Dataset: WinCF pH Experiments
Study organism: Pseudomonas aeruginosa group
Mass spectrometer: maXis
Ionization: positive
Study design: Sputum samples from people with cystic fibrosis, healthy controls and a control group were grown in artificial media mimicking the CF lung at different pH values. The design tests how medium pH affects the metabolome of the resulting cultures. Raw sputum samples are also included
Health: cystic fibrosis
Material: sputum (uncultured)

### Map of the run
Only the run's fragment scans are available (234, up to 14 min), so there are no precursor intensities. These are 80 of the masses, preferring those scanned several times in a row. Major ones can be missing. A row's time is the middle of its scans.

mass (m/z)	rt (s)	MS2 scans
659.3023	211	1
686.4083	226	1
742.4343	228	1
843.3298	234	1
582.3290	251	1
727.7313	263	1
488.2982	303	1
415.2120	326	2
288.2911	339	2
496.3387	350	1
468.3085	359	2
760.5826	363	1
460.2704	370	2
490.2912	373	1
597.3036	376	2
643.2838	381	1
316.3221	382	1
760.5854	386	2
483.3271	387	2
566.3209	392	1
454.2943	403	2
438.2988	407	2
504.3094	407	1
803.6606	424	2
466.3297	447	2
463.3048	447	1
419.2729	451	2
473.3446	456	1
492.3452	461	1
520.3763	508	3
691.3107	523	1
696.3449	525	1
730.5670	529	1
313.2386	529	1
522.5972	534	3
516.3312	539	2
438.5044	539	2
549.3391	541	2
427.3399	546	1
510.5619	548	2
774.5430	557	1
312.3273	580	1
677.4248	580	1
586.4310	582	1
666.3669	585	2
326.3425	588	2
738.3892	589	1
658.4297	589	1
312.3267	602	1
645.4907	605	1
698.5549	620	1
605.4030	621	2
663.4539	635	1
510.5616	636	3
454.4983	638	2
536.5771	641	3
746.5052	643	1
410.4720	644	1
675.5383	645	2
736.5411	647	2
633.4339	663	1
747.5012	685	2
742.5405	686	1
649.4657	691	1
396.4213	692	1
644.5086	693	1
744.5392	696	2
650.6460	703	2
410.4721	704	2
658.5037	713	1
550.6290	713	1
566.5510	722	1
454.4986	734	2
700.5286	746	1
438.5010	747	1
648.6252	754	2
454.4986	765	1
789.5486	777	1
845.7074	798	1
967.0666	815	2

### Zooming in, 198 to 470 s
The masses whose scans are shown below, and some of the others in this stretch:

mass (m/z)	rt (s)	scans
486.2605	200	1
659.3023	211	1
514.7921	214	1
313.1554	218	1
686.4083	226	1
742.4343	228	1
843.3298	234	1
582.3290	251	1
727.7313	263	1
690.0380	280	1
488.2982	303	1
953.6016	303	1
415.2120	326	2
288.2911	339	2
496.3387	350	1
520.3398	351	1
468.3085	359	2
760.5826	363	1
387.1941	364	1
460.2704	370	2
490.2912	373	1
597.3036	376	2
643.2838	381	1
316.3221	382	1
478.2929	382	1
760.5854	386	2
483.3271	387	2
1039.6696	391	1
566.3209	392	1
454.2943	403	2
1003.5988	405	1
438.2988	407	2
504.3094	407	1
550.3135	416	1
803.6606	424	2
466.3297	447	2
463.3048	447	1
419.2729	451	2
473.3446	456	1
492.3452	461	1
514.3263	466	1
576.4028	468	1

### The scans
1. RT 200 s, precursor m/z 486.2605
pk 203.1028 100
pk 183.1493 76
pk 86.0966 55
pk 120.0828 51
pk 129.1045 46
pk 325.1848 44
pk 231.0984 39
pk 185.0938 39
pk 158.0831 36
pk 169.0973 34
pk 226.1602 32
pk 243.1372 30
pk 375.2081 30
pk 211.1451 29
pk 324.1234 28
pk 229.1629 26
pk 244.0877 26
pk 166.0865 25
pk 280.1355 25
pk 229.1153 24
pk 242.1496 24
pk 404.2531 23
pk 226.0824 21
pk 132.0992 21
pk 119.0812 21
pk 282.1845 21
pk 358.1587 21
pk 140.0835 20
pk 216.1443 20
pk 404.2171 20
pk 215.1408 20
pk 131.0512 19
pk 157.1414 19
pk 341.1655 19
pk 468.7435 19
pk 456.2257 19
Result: Small ions: 119.0812 C4H11N2O2+, 86.0966 C5H12N+. Often a marker: 86.0966 (leucine or isoleucine immonium); isomers are possible.

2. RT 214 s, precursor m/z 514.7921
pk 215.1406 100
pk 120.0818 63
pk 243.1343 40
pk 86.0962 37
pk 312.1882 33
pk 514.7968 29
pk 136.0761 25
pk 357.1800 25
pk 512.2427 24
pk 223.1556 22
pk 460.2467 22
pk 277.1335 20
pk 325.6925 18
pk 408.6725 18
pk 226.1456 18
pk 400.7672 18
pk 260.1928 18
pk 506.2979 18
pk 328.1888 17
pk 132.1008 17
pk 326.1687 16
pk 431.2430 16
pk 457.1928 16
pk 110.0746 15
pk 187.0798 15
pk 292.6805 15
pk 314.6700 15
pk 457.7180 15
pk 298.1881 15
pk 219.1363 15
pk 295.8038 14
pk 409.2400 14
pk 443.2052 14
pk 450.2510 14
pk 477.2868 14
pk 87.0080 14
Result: Small ions: 136.0761 C8H10NO+, 87.0080 C3H3O3+, 86.0962 C5H12N+. Often a marker: 136.0761 (tyrosine immonium), 86.0962 (leucine or isoleucine immonium); isomers are possible.

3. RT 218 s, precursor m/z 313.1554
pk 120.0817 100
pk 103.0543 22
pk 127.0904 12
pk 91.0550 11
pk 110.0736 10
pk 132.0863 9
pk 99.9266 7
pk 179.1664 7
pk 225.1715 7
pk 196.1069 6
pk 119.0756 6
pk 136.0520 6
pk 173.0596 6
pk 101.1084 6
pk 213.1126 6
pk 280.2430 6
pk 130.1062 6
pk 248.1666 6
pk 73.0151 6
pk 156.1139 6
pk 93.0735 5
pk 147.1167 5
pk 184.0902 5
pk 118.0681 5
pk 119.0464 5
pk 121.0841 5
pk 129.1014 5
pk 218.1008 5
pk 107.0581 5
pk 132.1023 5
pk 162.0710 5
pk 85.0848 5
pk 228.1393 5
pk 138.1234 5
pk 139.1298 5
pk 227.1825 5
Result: Best ion formula, uncertain: C18H21N2O3+. This spectrum alone may not be enough to confirm it.

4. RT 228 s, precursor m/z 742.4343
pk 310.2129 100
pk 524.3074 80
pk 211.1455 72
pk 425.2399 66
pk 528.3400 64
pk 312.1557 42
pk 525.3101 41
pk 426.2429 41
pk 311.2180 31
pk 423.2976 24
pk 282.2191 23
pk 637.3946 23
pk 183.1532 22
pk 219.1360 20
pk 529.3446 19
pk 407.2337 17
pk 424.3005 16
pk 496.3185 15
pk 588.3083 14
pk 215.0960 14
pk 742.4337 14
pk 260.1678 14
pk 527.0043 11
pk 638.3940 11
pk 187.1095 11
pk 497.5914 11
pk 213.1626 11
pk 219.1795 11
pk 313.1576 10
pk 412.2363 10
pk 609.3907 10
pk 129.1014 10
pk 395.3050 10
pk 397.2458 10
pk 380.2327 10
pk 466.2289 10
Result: Ion C34H60N7O11+, likely [M+H]+ of C34H59N7O11; structure open. Estimated probability 0.92.
Annotated peaks: 742.4337: precursor; 638.3940: C28H56N5O11+; 637.3946: C31H53N6O8+; 588.3083: C27H46N3O11+; 525.3101: C22H45N4O10+; 412.2363: C24H32N2O4+•; 407.2337: C25H31N2O3+; 395.3050: C26H39N2O+; 380.2327: C23H30N3O2+; 310.2129: C16H28N3O3+; 219.1360: C10H15N6+; 213.1626: C16H21+; 187.1095: C11H13N3+•; 129.1014: C6H13N2O+

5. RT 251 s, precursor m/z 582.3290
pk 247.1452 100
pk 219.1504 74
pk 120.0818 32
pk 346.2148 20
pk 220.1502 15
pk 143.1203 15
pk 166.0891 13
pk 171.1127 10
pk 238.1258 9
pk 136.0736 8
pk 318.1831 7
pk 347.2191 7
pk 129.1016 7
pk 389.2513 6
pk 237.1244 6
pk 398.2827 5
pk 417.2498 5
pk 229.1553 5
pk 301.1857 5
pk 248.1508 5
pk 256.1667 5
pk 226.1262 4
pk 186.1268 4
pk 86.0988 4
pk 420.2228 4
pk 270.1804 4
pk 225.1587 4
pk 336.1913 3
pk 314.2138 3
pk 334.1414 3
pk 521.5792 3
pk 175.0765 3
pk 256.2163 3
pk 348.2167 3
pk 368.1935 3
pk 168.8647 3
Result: Best ion formula, uncertain: C31H44N5O6+. Estimated probability 0.60.
Annotated peaks: 417.2498: C22H33N4O4+; 398.2827: C29H36N+; 301.1857: C13H25N4O4+; 247.1452: C14H19N2O2+; 237.1244: C12H17N2O3+; 229.1553: C11H21N2O3+; 219.1504: C13H19N2O+; 186.1268: C13H16N+; 171.1127: C8H15N2O2+; 129.1016: C6H13N2O+

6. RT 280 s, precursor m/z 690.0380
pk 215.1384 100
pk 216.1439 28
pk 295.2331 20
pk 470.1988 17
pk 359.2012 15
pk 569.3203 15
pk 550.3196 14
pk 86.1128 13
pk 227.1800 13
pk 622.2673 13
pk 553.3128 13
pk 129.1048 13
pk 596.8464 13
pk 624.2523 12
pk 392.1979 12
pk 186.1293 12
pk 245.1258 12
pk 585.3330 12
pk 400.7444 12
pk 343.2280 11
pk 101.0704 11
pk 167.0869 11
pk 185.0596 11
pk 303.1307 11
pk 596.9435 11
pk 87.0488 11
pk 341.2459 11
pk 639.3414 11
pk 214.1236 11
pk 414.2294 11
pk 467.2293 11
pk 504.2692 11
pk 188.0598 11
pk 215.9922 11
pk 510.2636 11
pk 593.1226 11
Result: Small ions: 101.0704 C4H9N2O+.

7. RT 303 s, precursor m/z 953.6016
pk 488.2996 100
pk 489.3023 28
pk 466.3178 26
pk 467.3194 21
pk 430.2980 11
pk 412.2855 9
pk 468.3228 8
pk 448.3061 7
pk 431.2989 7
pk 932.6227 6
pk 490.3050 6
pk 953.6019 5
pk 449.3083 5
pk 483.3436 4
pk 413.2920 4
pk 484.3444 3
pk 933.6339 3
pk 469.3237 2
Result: The ion is C52H86N2NaO12+. Estimated probability 1.00. Likely class: Steroids and steroid derivatives.
Annotated peaks: 953.6019: precursor; 467.3194: C23H47O9+; 466.3178: C26H44NO6+; 449.3083: C23H45O8+; 448.3061: C26H42NO5+; 412.2855: C26H38NO3+

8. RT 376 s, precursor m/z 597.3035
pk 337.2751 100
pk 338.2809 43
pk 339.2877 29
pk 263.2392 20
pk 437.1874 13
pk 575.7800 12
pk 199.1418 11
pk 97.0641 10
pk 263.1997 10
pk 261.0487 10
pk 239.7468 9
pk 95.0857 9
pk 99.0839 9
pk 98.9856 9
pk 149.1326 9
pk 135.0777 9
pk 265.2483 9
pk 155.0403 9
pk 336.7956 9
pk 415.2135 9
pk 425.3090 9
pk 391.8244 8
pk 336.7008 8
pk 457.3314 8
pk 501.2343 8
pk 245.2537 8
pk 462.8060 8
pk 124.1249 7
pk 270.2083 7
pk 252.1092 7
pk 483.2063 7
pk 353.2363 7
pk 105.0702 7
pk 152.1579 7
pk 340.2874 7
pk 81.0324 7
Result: A weak lead: LPI 18:2, C27H49O12P, [M+H]+. Estimated probability 0.60.
Annotated peaks: 425.3090: C21H45O8+; 415.2135: C24H31O6+; 339.2877: C21H39O3+; 337.2751: C21H37O3+; 263.1997: C17H27O2+; 149.1326: C11H17+; 105.0702: C8H9+; 97.0641: C6H9O+; 95.0857: C7H11+; 81.0324: C5H5O+

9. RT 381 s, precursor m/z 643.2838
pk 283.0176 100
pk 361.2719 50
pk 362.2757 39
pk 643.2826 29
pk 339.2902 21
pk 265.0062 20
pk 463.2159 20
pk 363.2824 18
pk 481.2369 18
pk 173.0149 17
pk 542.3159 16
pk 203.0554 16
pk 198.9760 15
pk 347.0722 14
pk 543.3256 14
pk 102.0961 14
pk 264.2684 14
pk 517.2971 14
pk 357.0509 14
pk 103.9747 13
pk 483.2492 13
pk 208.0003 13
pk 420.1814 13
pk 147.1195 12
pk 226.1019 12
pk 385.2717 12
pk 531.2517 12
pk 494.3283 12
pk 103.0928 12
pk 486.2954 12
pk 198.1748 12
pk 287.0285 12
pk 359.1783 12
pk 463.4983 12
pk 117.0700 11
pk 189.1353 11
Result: A weak lead: LPI 20:4, C29H49O12P, [M+Na]+. Estimated probability 0.58.
Annotated peaks: 643.2826: precursor; 481.2369: C25H38O7P+; 339.2902: C21H39O3+; 287.0285: C9H13NaO7P+; 283.0176: C6H13NaO9P+; 203.0554: C8H11O6+; 198.9760: C5H5NaO5P+; 117.0700: C9H9+

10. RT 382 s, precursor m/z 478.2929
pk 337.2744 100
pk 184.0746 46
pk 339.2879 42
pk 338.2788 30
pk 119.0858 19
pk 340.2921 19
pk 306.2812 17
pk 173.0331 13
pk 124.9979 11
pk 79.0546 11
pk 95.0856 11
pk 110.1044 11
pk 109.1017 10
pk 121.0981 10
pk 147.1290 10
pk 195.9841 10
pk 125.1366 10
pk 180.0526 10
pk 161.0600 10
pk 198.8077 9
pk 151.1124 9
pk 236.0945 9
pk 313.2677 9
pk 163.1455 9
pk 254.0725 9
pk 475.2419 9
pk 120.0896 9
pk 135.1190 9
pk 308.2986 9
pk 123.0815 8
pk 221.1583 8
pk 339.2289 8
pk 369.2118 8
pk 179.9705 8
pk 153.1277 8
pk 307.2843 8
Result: The ion is C23H45NO7P+. Estimated probability 0.98.
Annotated peaks: 339.2879: C21H39O3+; 339.2289: C16H36O5P+; 337.2744: C21H37O3+; 184.0746: C12H10NO+; 161.0600: C10H9O2+; 153.1277: C10H17O+; 151.1124: C10H15O+; 119.0858: C9H11+; 109.1017: C8H13+; 95.0856: C7H11+; 79.0546: C6H7+

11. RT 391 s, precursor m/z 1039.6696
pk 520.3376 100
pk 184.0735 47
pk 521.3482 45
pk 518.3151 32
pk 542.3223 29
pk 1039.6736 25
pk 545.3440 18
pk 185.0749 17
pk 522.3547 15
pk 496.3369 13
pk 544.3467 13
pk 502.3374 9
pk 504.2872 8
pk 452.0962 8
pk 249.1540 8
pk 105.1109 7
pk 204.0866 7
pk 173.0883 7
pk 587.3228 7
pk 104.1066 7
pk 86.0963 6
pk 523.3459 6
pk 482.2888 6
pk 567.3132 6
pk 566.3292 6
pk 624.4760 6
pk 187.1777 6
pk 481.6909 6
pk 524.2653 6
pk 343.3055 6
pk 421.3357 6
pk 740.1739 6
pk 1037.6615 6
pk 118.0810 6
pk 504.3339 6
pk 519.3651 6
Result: Best ion formula, uncertain: C52H101N2O14P2+. Another ion of the same compound would help confirm this. Much of the strong signal is not assigned to this ion.

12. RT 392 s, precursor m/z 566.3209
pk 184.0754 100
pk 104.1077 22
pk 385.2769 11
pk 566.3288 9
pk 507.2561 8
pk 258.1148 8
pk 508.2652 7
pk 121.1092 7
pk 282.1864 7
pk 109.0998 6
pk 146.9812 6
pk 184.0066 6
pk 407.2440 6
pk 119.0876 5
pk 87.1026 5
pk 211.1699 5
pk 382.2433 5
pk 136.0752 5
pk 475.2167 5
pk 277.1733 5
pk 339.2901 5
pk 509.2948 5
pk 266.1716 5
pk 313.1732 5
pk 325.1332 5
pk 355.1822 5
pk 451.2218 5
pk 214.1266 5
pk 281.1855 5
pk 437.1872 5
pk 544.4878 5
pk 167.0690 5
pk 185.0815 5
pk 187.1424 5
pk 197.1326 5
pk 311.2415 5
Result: The ion is C28H50NNaO7P+. Another ion of the same compound would help confirm this. Estimated probability 0.91.
Annotated peaks: 451.2218: C22H37NaO6P+; 339.2901: C21H39O3+; 282.1864: C19H24NO+; 266.1716: C13H25NNaO3+; 211.1699: C13H23O2+; 197.1326: C15H17+; 184.0754: C12H10NO+; 167.0690: C9H11O3+; 146.9812: C2H5NaO4P+; 136.0752: C8H10NO+; 104.1077: C5H14NO+

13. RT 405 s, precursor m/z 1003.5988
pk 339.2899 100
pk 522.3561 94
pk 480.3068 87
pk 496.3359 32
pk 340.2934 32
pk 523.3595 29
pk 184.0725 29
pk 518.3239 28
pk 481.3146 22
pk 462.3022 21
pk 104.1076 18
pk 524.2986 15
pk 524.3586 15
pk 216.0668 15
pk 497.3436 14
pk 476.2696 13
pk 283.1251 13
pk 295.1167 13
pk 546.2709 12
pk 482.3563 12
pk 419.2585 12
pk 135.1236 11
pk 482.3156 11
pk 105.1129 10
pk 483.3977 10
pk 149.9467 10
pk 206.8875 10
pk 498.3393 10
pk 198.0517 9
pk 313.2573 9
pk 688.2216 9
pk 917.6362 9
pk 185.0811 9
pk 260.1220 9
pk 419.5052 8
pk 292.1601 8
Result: Small ions: 105.1129 C3H13N4+, 104.1076 C5H14NO+. Often a marker: 104.1076 (choline); isomers are possible.

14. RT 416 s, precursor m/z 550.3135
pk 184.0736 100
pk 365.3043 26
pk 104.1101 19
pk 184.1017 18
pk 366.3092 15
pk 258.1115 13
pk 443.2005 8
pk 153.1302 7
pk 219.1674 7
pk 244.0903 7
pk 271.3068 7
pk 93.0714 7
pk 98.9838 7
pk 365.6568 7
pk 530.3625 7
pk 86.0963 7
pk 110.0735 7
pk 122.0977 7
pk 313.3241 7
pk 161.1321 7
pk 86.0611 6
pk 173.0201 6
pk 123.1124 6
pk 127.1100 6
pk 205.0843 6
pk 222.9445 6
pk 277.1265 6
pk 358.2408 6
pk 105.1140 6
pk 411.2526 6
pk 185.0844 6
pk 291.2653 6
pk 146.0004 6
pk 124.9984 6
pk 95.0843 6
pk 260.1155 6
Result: Best ion formula, uncertain: C26H49NO9P+. Estimated probability 0.88. Likely class: Glycerophospholipids.
Annotated peaks: 365.3043: C23H41O3+; 205.0843: C12H13O3+; 184.0736: C5H15NO4P+; 173.0201: C3H10O6P+; 161.1321: C12H17+; 146.0004: C4H5NO3P+; 98.9838: H4O4P+; 86.0963: C5H12N+

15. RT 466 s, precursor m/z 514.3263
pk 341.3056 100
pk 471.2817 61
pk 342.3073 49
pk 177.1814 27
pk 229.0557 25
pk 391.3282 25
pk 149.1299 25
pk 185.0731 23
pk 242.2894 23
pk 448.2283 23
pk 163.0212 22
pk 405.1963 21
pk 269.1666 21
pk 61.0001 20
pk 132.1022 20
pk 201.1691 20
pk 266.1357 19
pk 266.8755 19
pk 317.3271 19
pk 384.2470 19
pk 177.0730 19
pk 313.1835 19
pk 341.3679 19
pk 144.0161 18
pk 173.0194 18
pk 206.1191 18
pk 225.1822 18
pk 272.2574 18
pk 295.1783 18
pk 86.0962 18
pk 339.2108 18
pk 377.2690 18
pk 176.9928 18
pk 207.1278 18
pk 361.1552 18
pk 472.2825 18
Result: Best ion formula, uncertain: C25H50NNaO6P+. Another ion of the same compound would help confirm this.

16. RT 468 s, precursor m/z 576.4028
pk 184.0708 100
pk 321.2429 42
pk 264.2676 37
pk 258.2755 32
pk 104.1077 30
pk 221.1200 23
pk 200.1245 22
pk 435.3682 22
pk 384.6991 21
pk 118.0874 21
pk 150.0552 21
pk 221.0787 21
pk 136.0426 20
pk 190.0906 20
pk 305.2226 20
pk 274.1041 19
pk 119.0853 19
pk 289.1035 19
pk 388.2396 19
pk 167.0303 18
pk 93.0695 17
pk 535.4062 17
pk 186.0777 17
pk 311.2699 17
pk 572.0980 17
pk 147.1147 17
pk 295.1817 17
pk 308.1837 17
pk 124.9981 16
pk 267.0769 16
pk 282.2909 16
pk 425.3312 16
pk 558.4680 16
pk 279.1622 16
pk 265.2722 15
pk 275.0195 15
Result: Best ion formula, uncertain: C30H59NO7P+.

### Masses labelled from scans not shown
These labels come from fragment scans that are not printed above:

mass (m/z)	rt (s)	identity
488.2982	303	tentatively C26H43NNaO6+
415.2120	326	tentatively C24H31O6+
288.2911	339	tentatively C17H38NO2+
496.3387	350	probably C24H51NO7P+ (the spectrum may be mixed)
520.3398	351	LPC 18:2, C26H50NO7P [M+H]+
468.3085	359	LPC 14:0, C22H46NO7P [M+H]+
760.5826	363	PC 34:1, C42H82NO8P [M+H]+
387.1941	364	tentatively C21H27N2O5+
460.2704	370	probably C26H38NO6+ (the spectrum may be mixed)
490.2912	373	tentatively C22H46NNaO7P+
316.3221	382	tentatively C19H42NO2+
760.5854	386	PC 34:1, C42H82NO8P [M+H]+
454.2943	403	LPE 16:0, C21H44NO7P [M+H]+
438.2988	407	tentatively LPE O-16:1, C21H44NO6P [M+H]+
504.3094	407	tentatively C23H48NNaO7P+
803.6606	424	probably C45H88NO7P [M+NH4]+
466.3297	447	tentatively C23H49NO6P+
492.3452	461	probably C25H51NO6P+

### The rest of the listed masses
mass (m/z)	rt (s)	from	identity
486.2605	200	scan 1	not assigned
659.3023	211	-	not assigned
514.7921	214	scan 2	not assigned
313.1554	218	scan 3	tentatively C18H21N2O3+
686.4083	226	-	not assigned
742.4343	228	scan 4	probably C34H59N7O11 [M+H]+
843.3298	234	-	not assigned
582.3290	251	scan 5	tentatively C31H44N5O6+
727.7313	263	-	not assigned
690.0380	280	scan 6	not assigned
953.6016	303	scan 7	C52H86N2NaO12+
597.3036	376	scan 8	tentatively LPI 18:2, C27H49O12P [M+H]+
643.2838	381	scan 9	tentatively LPI 20:4, C29H49O12P [M+Na]+
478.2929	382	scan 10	C23H45NO7P+
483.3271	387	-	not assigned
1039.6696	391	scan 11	tentatively C52H101N2O14P2+ (the spectrum may be mixed)
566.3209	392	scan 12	probably C28H50NNaO7P+
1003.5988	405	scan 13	not assigned
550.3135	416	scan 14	tentatively C26H49NO9P+
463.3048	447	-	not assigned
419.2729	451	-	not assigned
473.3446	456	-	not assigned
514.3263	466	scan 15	tentatively C25H50NNaO6P+
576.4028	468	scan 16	tentatively C30H59NO7P+